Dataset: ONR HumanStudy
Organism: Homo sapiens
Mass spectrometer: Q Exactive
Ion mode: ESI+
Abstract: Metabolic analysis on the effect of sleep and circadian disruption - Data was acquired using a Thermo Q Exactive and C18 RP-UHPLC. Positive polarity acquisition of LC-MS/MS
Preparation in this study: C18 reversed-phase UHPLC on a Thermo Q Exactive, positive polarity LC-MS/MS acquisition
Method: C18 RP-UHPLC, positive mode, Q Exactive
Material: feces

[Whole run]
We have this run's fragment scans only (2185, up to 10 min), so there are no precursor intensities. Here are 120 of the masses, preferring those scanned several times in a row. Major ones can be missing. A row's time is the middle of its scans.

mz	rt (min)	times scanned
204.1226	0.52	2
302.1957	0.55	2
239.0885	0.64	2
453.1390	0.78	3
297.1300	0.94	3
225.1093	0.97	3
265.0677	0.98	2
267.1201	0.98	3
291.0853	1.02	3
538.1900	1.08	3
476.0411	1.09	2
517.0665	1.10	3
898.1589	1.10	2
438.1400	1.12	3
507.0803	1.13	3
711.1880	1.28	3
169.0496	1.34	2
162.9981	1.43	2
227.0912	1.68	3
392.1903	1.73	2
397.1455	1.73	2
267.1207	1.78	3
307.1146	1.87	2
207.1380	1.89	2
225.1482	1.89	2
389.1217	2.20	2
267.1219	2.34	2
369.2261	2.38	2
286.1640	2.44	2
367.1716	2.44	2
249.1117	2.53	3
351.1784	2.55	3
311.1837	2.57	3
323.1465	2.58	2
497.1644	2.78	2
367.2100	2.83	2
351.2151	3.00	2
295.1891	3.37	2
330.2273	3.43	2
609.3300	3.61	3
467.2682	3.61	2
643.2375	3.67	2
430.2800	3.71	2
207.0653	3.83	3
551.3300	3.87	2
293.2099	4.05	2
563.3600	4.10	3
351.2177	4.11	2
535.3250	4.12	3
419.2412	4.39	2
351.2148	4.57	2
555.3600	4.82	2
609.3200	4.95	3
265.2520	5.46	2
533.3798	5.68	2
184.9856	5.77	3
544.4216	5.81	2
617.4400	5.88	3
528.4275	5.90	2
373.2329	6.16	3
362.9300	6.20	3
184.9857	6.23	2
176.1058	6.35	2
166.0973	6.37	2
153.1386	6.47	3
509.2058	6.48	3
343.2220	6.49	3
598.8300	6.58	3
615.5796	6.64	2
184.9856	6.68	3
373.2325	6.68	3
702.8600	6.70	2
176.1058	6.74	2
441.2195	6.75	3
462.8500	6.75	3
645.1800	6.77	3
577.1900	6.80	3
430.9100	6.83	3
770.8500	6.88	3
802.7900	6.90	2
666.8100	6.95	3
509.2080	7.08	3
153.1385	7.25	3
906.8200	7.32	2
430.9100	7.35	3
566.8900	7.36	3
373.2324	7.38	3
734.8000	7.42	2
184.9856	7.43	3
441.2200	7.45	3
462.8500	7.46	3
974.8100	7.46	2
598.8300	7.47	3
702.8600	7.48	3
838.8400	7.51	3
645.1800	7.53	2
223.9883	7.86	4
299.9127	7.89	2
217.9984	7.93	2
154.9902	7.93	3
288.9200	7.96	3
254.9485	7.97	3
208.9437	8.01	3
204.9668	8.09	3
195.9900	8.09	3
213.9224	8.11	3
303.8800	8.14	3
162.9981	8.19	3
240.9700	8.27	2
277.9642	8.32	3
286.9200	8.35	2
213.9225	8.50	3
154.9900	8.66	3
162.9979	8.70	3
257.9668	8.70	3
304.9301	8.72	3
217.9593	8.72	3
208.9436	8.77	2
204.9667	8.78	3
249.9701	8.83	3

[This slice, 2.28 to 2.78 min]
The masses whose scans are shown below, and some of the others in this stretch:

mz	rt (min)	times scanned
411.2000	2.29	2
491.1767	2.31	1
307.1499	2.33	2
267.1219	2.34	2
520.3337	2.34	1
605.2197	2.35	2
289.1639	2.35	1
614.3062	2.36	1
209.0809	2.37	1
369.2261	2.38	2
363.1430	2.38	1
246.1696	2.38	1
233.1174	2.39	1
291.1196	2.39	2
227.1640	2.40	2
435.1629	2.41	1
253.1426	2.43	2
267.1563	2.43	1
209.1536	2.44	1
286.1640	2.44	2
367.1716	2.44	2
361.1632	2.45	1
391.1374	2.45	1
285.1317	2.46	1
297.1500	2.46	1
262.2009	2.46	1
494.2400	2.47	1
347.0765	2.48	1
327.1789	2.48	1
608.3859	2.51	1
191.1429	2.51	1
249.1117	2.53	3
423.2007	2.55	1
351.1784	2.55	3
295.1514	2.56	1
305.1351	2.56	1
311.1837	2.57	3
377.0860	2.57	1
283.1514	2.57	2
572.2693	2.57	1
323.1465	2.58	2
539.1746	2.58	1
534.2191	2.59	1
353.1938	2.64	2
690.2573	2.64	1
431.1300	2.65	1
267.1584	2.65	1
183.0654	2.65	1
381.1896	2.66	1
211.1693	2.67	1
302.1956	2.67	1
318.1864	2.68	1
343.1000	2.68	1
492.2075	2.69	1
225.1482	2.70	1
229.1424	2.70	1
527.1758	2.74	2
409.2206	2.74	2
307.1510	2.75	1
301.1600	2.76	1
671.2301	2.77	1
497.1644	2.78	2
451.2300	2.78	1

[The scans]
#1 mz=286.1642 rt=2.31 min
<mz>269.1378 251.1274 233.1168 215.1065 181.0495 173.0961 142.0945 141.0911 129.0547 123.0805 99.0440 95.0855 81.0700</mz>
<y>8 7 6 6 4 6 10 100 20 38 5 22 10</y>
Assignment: Ion C14H24NO5+, likely [M+NH4]+ of C14H20O5; structure open.
Structure candidates for C14H20O5 [M+NH4]+, most likely first: CC1(C2CCC(C3(C)CCC(=O)O3)O2)CCC(=O)O1 10%; other 90%
Assigned peaks: m/z 81.0700 C6H9+; m/z 95.0855 C7H11+; m/z 99.0440 C5H7O2+; m/z 129.0547 C6H9O3+; m/z 141.0911 C8H13O2+; m/z 173.0961 C12H13O+; m/z 215.1065 C14H15O2+; m/z 233.1168 C14H17O3+ (2 H2O + NH3 lost); m/z 251.1274 C14H19O4+ (H2O + NH3 lost); m/z 269.1378 C14H21O5+ (NH3 lost)

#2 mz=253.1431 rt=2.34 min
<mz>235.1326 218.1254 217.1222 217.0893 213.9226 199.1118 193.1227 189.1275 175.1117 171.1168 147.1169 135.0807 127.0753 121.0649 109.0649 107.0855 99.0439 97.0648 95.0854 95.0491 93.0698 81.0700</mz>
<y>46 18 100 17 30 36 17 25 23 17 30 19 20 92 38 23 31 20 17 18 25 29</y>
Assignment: Formula only (level 4): ion C14H21O4+; adduct uncertain.
Assigned peaks: m/z 81.0700 C6H9+; m/z 93.0698 C7H9+; m/z 95.0491 C6H7O+; m/z 95.0854 C7H11+; m/z 97.0648 C6H9O+; m/z 99.0439 C5H7O2+; m/z 107.0855 C8H11+; m/z 109.0649 C7H9O+; m/z 121.0649 C8H9O+; m/z 127.0753 C7H11O2+; m/z 135.0807 C9H11O+; m/z 147.1169 C11H15+; m/z 171.1168 C13H15+; m/z 175.1117 C12H15O+ (C2H6O3 lost); m/z 189.1275 C13H17O+ (CH2O2 + H2O lost); m/z 193.1227 C12H17O2+ (C2H4O2 lost); m/z 199.1118 C14H15O+ (3 H2O lost); m/z 217.1222 C14H17O2+ (2 H2O lost); m/z 235.1326 C14H19O3+ (H2O lost)

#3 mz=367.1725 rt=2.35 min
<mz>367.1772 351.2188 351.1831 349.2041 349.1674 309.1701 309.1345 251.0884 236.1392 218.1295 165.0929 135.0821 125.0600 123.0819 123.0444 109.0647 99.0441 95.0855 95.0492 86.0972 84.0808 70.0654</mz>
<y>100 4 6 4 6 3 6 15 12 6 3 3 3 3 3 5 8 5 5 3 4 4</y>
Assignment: Small ions: 95.0855 C7H11+, 86.0972 C5H12N+, 84.0808 C5H10N+, 70.0654 C4H8N+. Often a marker: 86.0972 (leucine or isoleucine immonium), 84.0808 (lysine or pipecolate immonium), 70.0654 (proline immonium); isomers are possible.

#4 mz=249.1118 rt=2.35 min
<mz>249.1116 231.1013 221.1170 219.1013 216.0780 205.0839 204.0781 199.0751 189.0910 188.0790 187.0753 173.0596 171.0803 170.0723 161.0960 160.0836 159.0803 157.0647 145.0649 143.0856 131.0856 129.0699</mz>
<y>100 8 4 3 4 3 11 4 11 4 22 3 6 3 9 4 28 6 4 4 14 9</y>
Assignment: Composition C14H17O4+; not identified further.
Assigned peaks: m/z 129.0699 C10H9+; m/z 131.0856 C10H11+; m/z 143.0856 C11H11+; m/z 145.0649 C10H9O+; m/z 157.0647 C11H9O+ (C3H8O3 lost); m/z 159.0803 C11H11O+ (C3H6O3 lost); m/z 161.0960 C11H13O+ (C3H4O3 lost); m/z 171.0803 C12H11O+ (C2H6O3 lost); m/z 173.0596 C11H9O2+ (C3H8O2 lost); m/z 187.0753 C12H11O2+ (C2H6O2 lost); m/z 189.0910 C12H13O2+ (C2H4O2 lost); m/z 199.0751 C13H11O2+; m/z 219.1013 C13H15O3+ (CH2O lost); m/z 221.1170 C13H17O3+ (CO lost); m/z 231.1013 C14H15O3+ (H2O lost); m/z 249.1116 precursor

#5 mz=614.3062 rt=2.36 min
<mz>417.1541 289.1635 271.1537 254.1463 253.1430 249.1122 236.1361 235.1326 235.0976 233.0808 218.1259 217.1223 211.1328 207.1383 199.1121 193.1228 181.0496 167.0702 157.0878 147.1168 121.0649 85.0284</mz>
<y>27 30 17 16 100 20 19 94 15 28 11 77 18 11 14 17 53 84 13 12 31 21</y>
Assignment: [M+NH4]+ of C26H44O15; a weak lead is CC(CC=CCC(C)C(CC(=O)O)OC1OC(COC2OC(C)C(O)C(O)C2O)C(O)C(O)C1O)C(O)CC(=O)O or something close to it.
Structure candidates for C26H44O15 [M+NH4]+, most likely first: CC(CC=CCC(C)C(CC(=O)O)OC1OC(COC2OC(C)C(O)C(O)C2O)C(O)C(O)C1O)C(O)CC(=O)O 12%; other 88%
Assigned peaks: m/z 85.0284 C4H5O2+; m/z 121.0649 C8H9O+; m/z 147.1168 C11H15+; m/z 167.0702 C9H11O3+; m/z 181.0496 C9H9O4+; m/z 193.1228 C12H17O2+; m/z 199.1121 C14H15O+; m/z 207.1383 C13H19O2+; m/z 211.1328 C12H19O3+; m/z 217.1223 C14H17O2+; m/z 233.0808 C13H13O4+; m/z 235.0976 C13H15O4+; m/z 235.1326 C14H19O3+; m/z 249.1122 C14H17O4+; m/z 253.1430 C14H21O4+; m/z 271.1537 C14H23O5+; m/z 289.1635 C14H25O6+

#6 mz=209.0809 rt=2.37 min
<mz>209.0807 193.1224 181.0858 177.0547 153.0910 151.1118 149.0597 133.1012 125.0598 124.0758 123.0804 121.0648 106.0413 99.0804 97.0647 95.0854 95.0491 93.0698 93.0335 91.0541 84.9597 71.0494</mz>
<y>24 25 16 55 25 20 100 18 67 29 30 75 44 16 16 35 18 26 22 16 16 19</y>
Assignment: Composition C11H13O4+; not identified further.
Assigned peaks: m/z 71.0494 C4H7O+; m/z 91.0541 C7H7+; m/z 93.0335 C6H5O+; m/z 93.0698 C7H9+; m/z 95.0491 C6H7O+; m/z 95.0854 C7H11+; m/z 97.0647 C6H9O+; m/z 121.0648 C8H9O+ (C3H4O3 lost); m/z 125.0598 C7H9O2+ (C4H4O2 lost); m/z 149.0597 C9H9O2+ (C2H4O2 lost); m/z 153.0910 C9H13O2+ (C2O2 lost); m/z 177.0547 C10H9O3+ (CH4O lost); m/z 181.0858 C10H13O3+ (CO lost); m/z 209.0807 precursor

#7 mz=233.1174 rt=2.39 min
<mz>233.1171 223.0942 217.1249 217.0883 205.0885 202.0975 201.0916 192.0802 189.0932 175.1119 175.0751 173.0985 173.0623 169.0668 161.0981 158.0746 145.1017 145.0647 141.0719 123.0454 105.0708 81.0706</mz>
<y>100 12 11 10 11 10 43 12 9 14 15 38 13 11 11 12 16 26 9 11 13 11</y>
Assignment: Composition C14H17O3+; not identified further. A better scan would help confirm this.

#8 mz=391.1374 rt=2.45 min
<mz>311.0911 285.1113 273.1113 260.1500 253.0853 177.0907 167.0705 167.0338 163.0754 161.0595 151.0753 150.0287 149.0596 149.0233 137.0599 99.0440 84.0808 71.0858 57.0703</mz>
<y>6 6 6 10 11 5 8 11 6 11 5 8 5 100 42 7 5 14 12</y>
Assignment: Best ion formula, uncertain: C20H23O8+.
Assigned peaks: m/z 57.0703 C4H9+; m/z 71.0858 C5H11+; m/z 99.0440 C5H7O2+; m/z 137.0599 C8H9O2+; m/z 149.0233 C8H5O3+; m/z 149.0596 C9H9O2+; m/z 151.0753 C9H11O2+; m/z 161.0595 C10H9O2+; m/z 163.0754 C10H11O2+; m/z 167.0338 C8H7O4+; m/z 167.0705 C9H11O3+; m/z 177.0907 C11H13O2+; m/z 253.0853 C16H13O3+; m/z 273.1113 C16H17O4+; m/z 285.1113 C17H17O4+; m/z 311.0911 C18H15O5+

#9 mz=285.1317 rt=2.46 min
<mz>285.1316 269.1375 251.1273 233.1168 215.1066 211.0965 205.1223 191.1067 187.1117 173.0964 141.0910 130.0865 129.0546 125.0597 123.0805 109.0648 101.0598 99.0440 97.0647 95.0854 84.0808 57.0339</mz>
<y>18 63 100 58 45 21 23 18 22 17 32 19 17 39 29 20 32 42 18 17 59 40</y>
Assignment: Small ions: 95.0854 C7H11+, 84.0808 C5H10N+, 57.0339 C3H5O+. Often a marker: 84.0808 (lysine or pipecolate immonium); isomers are possible.

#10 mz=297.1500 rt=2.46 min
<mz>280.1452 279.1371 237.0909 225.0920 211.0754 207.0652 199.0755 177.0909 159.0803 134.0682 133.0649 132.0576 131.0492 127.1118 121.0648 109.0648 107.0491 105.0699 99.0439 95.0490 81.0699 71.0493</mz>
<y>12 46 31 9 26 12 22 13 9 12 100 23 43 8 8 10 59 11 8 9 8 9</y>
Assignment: Ion C19H21O3+, likely [M+H]+ of C19H20O3; structure open.
Assigned peaks: m/z 71.0493 C4H7O+; m/z 81.0699 C6H9+; m/z 95.0490 C6H7O+; m/z 99.0439 C5H7O2+; m/z 105.0699 C8H9+; m/z 107.0491 C7H7O+; m/z 109.0648 C7H9O+; m/z 121.0648 C8H9O+; m/z 127.1118 C8H15O+; m/z 131.0492 C9H7O+; m/z 133.0649 C9H9O+; m/z 159.0803 C11H11O+; m/z 177.0909 C11H13O2+; m/z 199.0755 C13H11O2+ (C6H10O lost); m/z 211.0754 C14H11O2+ (C5H10O lost); m/z 225.0920 C15H13O2+ (C4H8O lost); m/z 237.0909 C16H13O2+ (C3H8O lost); m/z 279.1371 C19H19O2+ (H2O lost)

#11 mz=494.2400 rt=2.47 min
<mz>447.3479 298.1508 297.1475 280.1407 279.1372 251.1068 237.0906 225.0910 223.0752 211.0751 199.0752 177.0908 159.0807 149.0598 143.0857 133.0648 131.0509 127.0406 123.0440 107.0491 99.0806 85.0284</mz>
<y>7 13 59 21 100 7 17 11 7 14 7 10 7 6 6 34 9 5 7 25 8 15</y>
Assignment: Ion C25H36NO9+, likely [M+NH4]+ of C25H32O9; structure open.
Assigned peaks: m/z 85.0284 C4H5O2+; m/z 99.0806 C6H11O+; m/z 107.0491 C7H7O+; m/z 123.0440 C7H7O2+; m/z 133.0648 C9H9O+; m/z 143.0857 C11H11+; m/z 149.0598 C9H9O2+; m/z 159.0807 C11H11O+; m/z 177.0908 C11H13O2+; m/z 199.0752 C13H11O2+; m/z 211.0751 C14H11O2+; m/z 223.0752 C15H11O2+; m/z 225.0910 C15H13O2+; m/z 237.0906 C16H13O2+; m/z 251.1068 C17H15O2+; m/z 297.1475 C19H21O3+

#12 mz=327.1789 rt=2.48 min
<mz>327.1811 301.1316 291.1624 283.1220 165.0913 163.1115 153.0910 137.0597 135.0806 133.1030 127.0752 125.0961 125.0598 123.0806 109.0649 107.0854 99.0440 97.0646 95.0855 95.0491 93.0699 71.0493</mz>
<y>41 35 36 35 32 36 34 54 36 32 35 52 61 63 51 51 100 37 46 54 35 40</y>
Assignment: Small ions: 107.0854 C8H11+, 95.0855 C7H11+, 93.0699 C7H9+. Candidate ion formulas, none certain: C17H27O6+, score 0.28. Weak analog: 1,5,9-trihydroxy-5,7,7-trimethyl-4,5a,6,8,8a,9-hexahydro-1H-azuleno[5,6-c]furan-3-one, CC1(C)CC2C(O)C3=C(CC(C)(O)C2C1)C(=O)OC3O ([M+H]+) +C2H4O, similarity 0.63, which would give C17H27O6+.

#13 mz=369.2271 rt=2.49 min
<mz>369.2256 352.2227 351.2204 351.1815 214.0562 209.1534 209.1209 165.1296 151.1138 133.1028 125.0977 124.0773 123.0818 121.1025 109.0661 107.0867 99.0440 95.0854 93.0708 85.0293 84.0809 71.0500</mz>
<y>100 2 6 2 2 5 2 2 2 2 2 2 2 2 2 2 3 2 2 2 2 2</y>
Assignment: Small ions: 121.1025 C9H13+, 109.0661 C7H9O+, 107.0867 C8H11+, 95.0854 C7H11+, 93.0708 C7H9+, 85.0293 C4H5O2+, 84.0809 C5H10N+, 71.0500 C4H7O+. Often a marker: 84.0809 (lysine or pipecolate immonium); isomers are possible. Candidate ion formulas, none certain: C21H29N4O2+, score 0.34.

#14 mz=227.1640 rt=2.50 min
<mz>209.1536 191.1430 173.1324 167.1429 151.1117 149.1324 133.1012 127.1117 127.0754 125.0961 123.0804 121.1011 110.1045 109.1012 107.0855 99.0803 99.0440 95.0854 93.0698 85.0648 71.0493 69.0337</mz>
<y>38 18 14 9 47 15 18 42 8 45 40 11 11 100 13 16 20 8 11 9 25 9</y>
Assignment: Composition C13H23O3+; not identified further.
Assigned peaks: m/z 69.0337 C4H5O+; m/z 71.0493 C4H7O+; m/z 85.0648 C5H9O+; m/z 93.0698 C7H9+; m/z 95.0854 C7H11+; m/z 99.0440 C5H7O2+; m/z 99.0803 C6H11O+; m/z 107.0855 C8H11+; m/z 109.1012 C8H13+; m/z 121.1011 C9H13+; m/z 127.0754 C7H11O2+; m/z 127.1117 C8H15O+; m/z 133.1012 C10H13+; m/z 149.1324 C11H17+ (C2H6O3 lost); m/z 151.1117 C10H15O+ (C3H8O2 lost); m/z 167.1429 C11H19O+ (C2H4O2 lost); m/z 173.1324 C13H17+ (3 H2O lost); m/z 191.1430 C13H19O+ (2 H2O lost); m/z 209.1536 C13H21O2+ (H2O lost)

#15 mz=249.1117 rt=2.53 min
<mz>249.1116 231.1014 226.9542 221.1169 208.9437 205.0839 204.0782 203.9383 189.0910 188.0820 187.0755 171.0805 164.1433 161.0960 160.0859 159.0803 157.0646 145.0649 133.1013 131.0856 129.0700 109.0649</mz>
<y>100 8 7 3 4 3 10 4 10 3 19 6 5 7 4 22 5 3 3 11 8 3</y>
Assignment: Composition C14H17O4+; not identified further.
Assigned peaks: m/z 109.0649 C7H9O+; m/z 129.0700 C10H9+; m/z 131.0856 C10H11+; m/z 133.1013 C10H13+; m/z 145.0649 C10H9O+; m/z 157.0646 C11H9O+ (C3H8O3 lost); m/z 159.0803 C11H11O+ (C3H6O3 lost); m/z 161.0960 C11H13O+ (C3H4O3 lost); m/z 171.0805 C12H11O+ (C2H6O3 lost); m/z 187.0755 C12H11O2+ (C2H6O2 lost); m/z 189.0910 C12H13O2+ (C2H4O2 lost); m/z 221.1169 C13H17O3+ (CO lost); m/z 231.1014 C14H15O3+ (H2O lost); m/z 249.1116 precursor

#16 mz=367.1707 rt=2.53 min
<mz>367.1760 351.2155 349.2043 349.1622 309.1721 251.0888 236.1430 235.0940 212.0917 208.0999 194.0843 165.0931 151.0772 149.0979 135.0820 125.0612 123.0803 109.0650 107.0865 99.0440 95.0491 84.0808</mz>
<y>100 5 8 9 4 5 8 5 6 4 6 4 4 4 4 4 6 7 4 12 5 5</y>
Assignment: Precursor loses H2O to 349.1622. Small ions: 107.0865 C8H11+, 84.0808 C5H10N+. Often a marker: 84.0808 (lysine or pipecolate immonium); isomers are possible.

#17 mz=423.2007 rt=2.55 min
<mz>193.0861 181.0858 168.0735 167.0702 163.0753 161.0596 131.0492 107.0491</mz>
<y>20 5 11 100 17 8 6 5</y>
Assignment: [M+H]+ of C22H30O8; best candidate, uncertain: 5,5'-Dimethoxysecoisolariciresinol, COc1cc(CC(CO)C(CO)Cc2cc(OC)c(O)c(OC)c2)cc(OC)c1O.
Structure candidates for C22H30O8 [M+H]+, most likely first: 5,5'-Dimethoxysecoisolariciresinol, COc1cc(CC(CO)C(CO)Cc2cc(OC)c(O)c(OC)c2)cc(OC)c1O 56%; COc1cc(CC(O)C(O)CC(O)CCc2cc(OC)c(O)c(OC)c2)ccc1O 4%; other 40%
Assigned peaks: m/z 107.0491 C7H7O+; m/z 131.0492 C9H7O+; m/z 161.0596 C10H9O2+; m/z 163.0753 C10H11O2+; m/z 167.0702 C9H11O3+; m/z 181.0858 C10H13O3+; m/z 193.0861 C11H13O3+

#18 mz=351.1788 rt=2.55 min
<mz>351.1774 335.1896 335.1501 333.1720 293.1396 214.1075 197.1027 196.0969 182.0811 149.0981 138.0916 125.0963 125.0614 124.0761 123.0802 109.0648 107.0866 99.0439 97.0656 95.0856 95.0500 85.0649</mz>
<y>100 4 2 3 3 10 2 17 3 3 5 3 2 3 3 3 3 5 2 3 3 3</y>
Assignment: Small ions: 107.0866 C8H11+, 95.0856 C7H11+, 95.0500 C6H7O+.

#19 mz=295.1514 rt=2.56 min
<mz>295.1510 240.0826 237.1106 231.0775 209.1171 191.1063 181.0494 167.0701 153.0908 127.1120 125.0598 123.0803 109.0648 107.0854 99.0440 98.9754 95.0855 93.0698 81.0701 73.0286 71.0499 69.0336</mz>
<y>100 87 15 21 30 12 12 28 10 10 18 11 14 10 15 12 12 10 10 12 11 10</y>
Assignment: Best ion formula, uncertain: C14H24NaO5+. Another ion of the same compound would help confirm this.
Assigned peaks: m/z 69.0336 C4H5O+; m/z 71.0499 C4H7O+; m/z 73.0286 C3H5O2+; m/z 81.0701 C6H9+; m/z 93.0698 C7H9+; m/z 95.0855 C7H11+; m/z 99.0440 C5H7O2+; m/z 107.0854 C8H11+; m/z 109.0648 C7H9O+; m/z 125.0598 C7H9O2+; m/z 127.1120 C8H15O+; m/z 153.0908 C9H13O2+; m/z 167.0701 C9H11O3+; m/z 191.1063 C12H15O2+; m/z 209.1171 C12H17O3+; m/z 295.1510 precursor

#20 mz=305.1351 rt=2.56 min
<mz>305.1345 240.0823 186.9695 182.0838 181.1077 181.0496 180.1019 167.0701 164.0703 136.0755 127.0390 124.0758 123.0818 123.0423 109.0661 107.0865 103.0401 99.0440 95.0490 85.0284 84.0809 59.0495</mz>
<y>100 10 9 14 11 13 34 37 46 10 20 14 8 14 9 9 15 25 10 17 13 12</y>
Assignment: Small ions: 109.0661 C7H9O+, 107.0865 C8H11+, 85.0284 C4H5O2+, 84.0809 C5H10N+, 59.0495 C3H7O+. Often a marker: 84.0809 (lysine or pipecolate immonium); isomers are possible.

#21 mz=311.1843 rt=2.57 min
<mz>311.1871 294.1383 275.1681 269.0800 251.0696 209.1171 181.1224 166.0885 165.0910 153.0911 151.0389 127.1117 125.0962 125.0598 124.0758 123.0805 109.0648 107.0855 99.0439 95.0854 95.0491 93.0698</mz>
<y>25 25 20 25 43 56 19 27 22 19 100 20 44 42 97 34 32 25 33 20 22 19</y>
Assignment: Best ion formula, uncertain: C17H27O5+.
Assigned peaks: m/z 93.0698 C7H9+; m/z 95.0491 C6H7O+; m/z 95.0854 C7H11+; m/z 99.0439 C5H7O2+; m/z 107.0855 C8H11+; m/z 109.0648 C7H9O+; m/z 125.0598 C7H9O2+; m/z 127.1117 C8H15O+; m/z 151.0389 C8H7O3+; m/z 153.0911 C9H13O2+; m/z 165.0910 C10H13O2+; m/z 181.1224 C11H17O2+; m/z 209.1171 C12H17O3+; m/z 311.1871 precursor

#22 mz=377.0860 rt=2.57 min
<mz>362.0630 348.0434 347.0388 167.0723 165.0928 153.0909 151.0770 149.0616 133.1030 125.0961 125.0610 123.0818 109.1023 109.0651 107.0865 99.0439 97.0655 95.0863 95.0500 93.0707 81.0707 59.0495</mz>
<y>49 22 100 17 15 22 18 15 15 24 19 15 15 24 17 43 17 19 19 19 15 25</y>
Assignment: Small ions: 125.0610 C7H9O2+, 109.1023 C8H13+, 107.0865 C8H11+, 95.0863 C7H11+, 95.0500 C6H7O+, 93.0707 C7H9+, 81.0707 C6H9+, 59.0495 C3H7O+.

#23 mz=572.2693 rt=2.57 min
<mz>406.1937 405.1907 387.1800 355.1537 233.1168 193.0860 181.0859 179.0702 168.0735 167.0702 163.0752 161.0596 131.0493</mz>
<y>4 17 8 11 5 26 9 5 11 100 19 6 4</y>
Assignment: [M+NH4]+ of C27H38O12; a weak lead is Ssioriside, COc1cc(CC(CO)C(COC2OCC(O)C(O)C2O)Cc2cc(OC)c(O)c(OC)c2)cc(OC)c1O or something close to it.
Assigned peaks: m/z 131.0493 C9H7O+; m/z 161.0596 C10H9O2+; m/z 163.0752 C10H11O2+; m/z 167.0702 C9H11O3+; m/z 179.0702 C10H11O3+; m/z 181.0859 C10H13O3+; m/z 193.0860 C11H13O3+; m/z 233.1168 C14H17O3+; m/z 405.1907 C22H29O7+

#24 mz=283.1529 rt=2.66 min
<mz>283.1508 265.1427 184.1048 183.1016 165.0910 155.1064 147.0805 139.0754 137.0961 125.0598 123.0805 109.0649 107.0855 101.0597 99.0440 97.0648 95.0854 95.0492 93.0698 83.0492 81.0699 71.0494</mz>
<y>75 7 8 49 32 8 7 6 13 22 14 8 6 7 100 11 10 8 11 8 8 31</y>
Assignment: Precursor loses C6H10O4 to 137.0961. Candidate ion formulas, none certain: C15H23O5+, score 0.85. Under C15H23O5+: fragment formulas: 265.1427 C15H21O4+, 183.1016 C10H15O3+, 165.0910 C10H13O2+, 155.1064 C9H15O2+, 147.0805 C10H11O+, 139.0754 C8H11O2+, 137.0961 C9H13O+, 125.0598 C7H9O2+, 109.0649 C7H9O+, 107.0855 C8H11+, 101.0597 C5H9O2+, 99.0440 C5H7O2+, 97.0648 C6H9O+, 95.0854 C7H11+, 95.0492 C6H7O+, 93.0698 C7H9+, 83.0492 C5H7O+, 81.0699 C6H9+, 71.0494 C4H7O+.

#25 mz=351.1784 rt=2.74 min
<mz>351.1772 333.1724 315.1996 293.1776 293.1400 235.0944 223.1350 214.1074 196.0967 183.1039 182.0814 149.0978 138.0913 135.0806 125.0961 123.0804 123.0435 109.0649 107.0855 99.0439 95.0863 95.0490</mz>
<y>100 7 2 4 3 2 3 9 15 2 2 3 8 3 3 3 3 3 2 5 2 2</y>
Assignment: Best ion formula, uncertain: C17H28NaO6+. A better scan would help confirm this.

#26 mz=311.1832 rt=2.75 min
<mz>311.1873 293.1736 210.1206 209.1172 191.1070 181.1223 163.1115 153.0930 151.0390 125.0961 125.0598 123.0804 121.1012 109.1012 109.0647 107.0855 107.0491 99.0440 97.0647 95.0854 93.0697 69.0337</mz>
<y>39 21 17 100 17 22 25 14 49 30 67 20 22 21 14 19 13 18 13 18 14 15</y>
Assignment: Best ion formula, uncertain: C17H27O5+. Another ion of the same compound would help confirm this.
Assigned peaks: m/z 69.0337 C4H5O+; m/z 93.0697 C7H9+; m/z 95.0854 C7H11+; m/z 97.0647 C6H9O+; m/z 99.0440 C5H7O2+; m/z 107.0491 C7H7O+; m/z 107.0855 C8H11+; m/z 109.0647 C7H9O+; m/z 109.1012 C8H13+; m/z 121.1012 C9H13+; m/z 125.0598 C7H9O2+; m/z 151.0390 C8H7O3+; m/z 163.1115 C11H15O+; m/z 181.1223 C11H17O2+; m/z 191.1070 C12H15O2+; m/z 209.1172 C12H17O3+; m/z 293.1736 C17H25O4+ (H2O lost); m/z 311.1873 precursor

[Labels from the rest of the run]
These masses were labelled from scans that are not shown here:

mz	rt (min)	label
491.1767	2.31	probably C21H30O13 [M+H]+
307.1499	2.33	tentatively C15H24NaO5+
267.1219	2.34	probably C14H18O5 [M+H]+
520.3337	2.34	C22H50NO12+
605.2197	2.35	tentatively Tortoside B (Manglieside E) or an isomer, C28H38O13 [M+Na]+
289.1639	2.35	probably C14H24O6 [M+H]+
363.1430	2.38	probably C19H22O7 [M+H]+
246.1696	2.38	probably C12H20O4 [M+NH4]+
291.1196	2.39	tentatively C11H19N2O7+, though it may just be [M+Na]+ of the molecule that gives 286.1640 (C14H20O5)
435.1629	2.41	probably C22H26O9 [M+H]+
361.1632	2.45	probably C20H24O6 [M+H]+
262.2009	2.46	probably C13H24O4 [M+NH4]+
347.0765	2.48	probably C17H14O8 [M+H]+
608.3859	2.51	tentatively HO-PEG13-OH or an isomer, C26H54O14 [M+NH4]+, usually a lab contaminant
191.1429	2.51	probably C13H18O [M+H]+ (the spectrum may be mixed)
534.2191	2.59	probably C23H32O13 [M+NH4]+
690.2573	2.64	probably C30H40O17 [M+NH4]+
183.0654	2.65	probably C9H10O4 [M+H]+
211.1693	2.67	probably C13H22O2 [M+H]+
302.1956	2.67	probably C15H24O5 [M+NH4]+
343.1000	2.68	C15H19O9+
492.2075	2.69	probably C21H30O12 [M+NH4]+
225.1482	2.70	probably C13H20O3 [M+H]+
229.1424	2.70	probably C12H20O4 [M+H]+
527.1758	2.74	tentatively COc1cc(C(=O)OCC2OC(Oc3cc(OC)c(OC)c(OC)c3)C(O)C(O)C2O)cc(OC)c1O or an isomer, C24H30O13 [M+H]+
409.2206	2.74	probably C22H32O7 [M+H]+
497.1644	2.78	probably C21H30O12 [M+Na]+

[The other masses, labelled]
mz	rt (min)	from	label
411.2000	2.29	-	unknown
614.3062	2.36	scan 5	tentatively CC(CC=CCC(C)C(CC(=O)O)OC1OC(COC2OC(C)C(O)C(O)C2O)C(O)C(O)C1O)C(O)CC(=O)O or an isomer, C26H44O15 [M+NH4]+
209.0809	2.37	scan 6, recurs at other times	C11H13O4+ (perhaps background, or a peak's tail)
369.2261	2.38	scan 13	unknown
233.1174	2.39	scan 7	probably C14H17O3+
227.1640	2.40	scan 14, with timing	probably [M+H-H2O]+ of the molecule that gives 262.2009 (C13H24O4)
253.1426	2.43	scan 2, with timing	probably [M+H-2H2O]+ of the molecule that gives 289.1639 (C14H24O6)
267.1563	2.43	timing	probably [M+Na]+ of the molecule that gives 262.2009 (C13H24O4)
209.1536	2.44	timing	probably [M+H-2H2O]+ of the molecule that gives 262.2009 (C13H24O4)
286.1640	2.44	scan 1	probably C14H20O5 [M+NH4]+
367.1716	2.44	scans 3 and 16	unknown
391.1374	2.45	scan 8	tentatively C20H23O8+
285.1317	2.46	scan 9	unknown
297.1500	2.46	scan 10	probably C19H20O3 [M+H]+
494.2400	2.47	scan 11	probably C25H32O9 [M+NH4]+
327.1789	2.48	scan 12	unknown
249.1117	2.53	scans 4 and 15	C14H17O4+
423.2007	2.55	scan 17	tentatively 5,5'-Dimethoxysecoisolariciresinol, C22H30O8 [M+H]+
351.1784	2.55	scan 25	tentatively C17H28NaO6+
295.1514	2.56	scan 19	tentatively C14H24NaO5+
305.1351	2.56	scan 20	unknown
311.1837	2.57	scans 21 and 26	tentatively C17H27O5+
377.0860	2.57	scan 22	unknown
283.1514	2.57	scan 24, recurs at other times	unknown (perhaps background, or a peak's tail)
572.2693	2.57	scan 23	tentatively Ssioriside or an isomer, C27H38O12 [M+NH4]+
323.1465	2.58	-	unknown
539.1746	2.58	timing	probably [M+Na]+ of the molecule that gives 534.2191 (C23H32O13)
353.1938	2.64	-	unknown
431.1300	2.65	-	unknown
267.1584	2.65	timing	probably [M+H-H2O]+ of the molecule that gives 302.1956 (C15H24O5)
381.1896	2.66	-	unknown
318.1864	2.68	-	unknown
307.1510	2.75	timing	probably [M+Na]+ of the molecule that gives 302.1956 (C15H24O5)
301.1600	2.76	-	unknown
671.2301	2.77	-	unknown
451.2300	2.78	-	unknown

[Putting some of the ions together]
- At 2.35 min, 2 masses probably come from one molecule, C14H24O6: 289.1639 [M+H]+ and 253.1426 [M+H-2H2O]+.
- At 2.46 min, 4 masses probably come from one molecule, C13H24O4: 262.2009 [M+NH4]+, 267.1563 [M+Na]+, 227.1640 [M+H-H2O]+ and 209.1536 [M+H-2H2O]+.
- At 2.59 min, 2 masses probably come from one molecule, C23H32O13: 534.2191 [M+NH4]+ and 539.1746 [M+Na]+.
- At 2.67 min, 3 masses probably come from one molecule, C15H24O5: 302.1956 [M+NH4]+, 307.1510 [M+Na]+ and 267.1584 [M+H-H2O]+.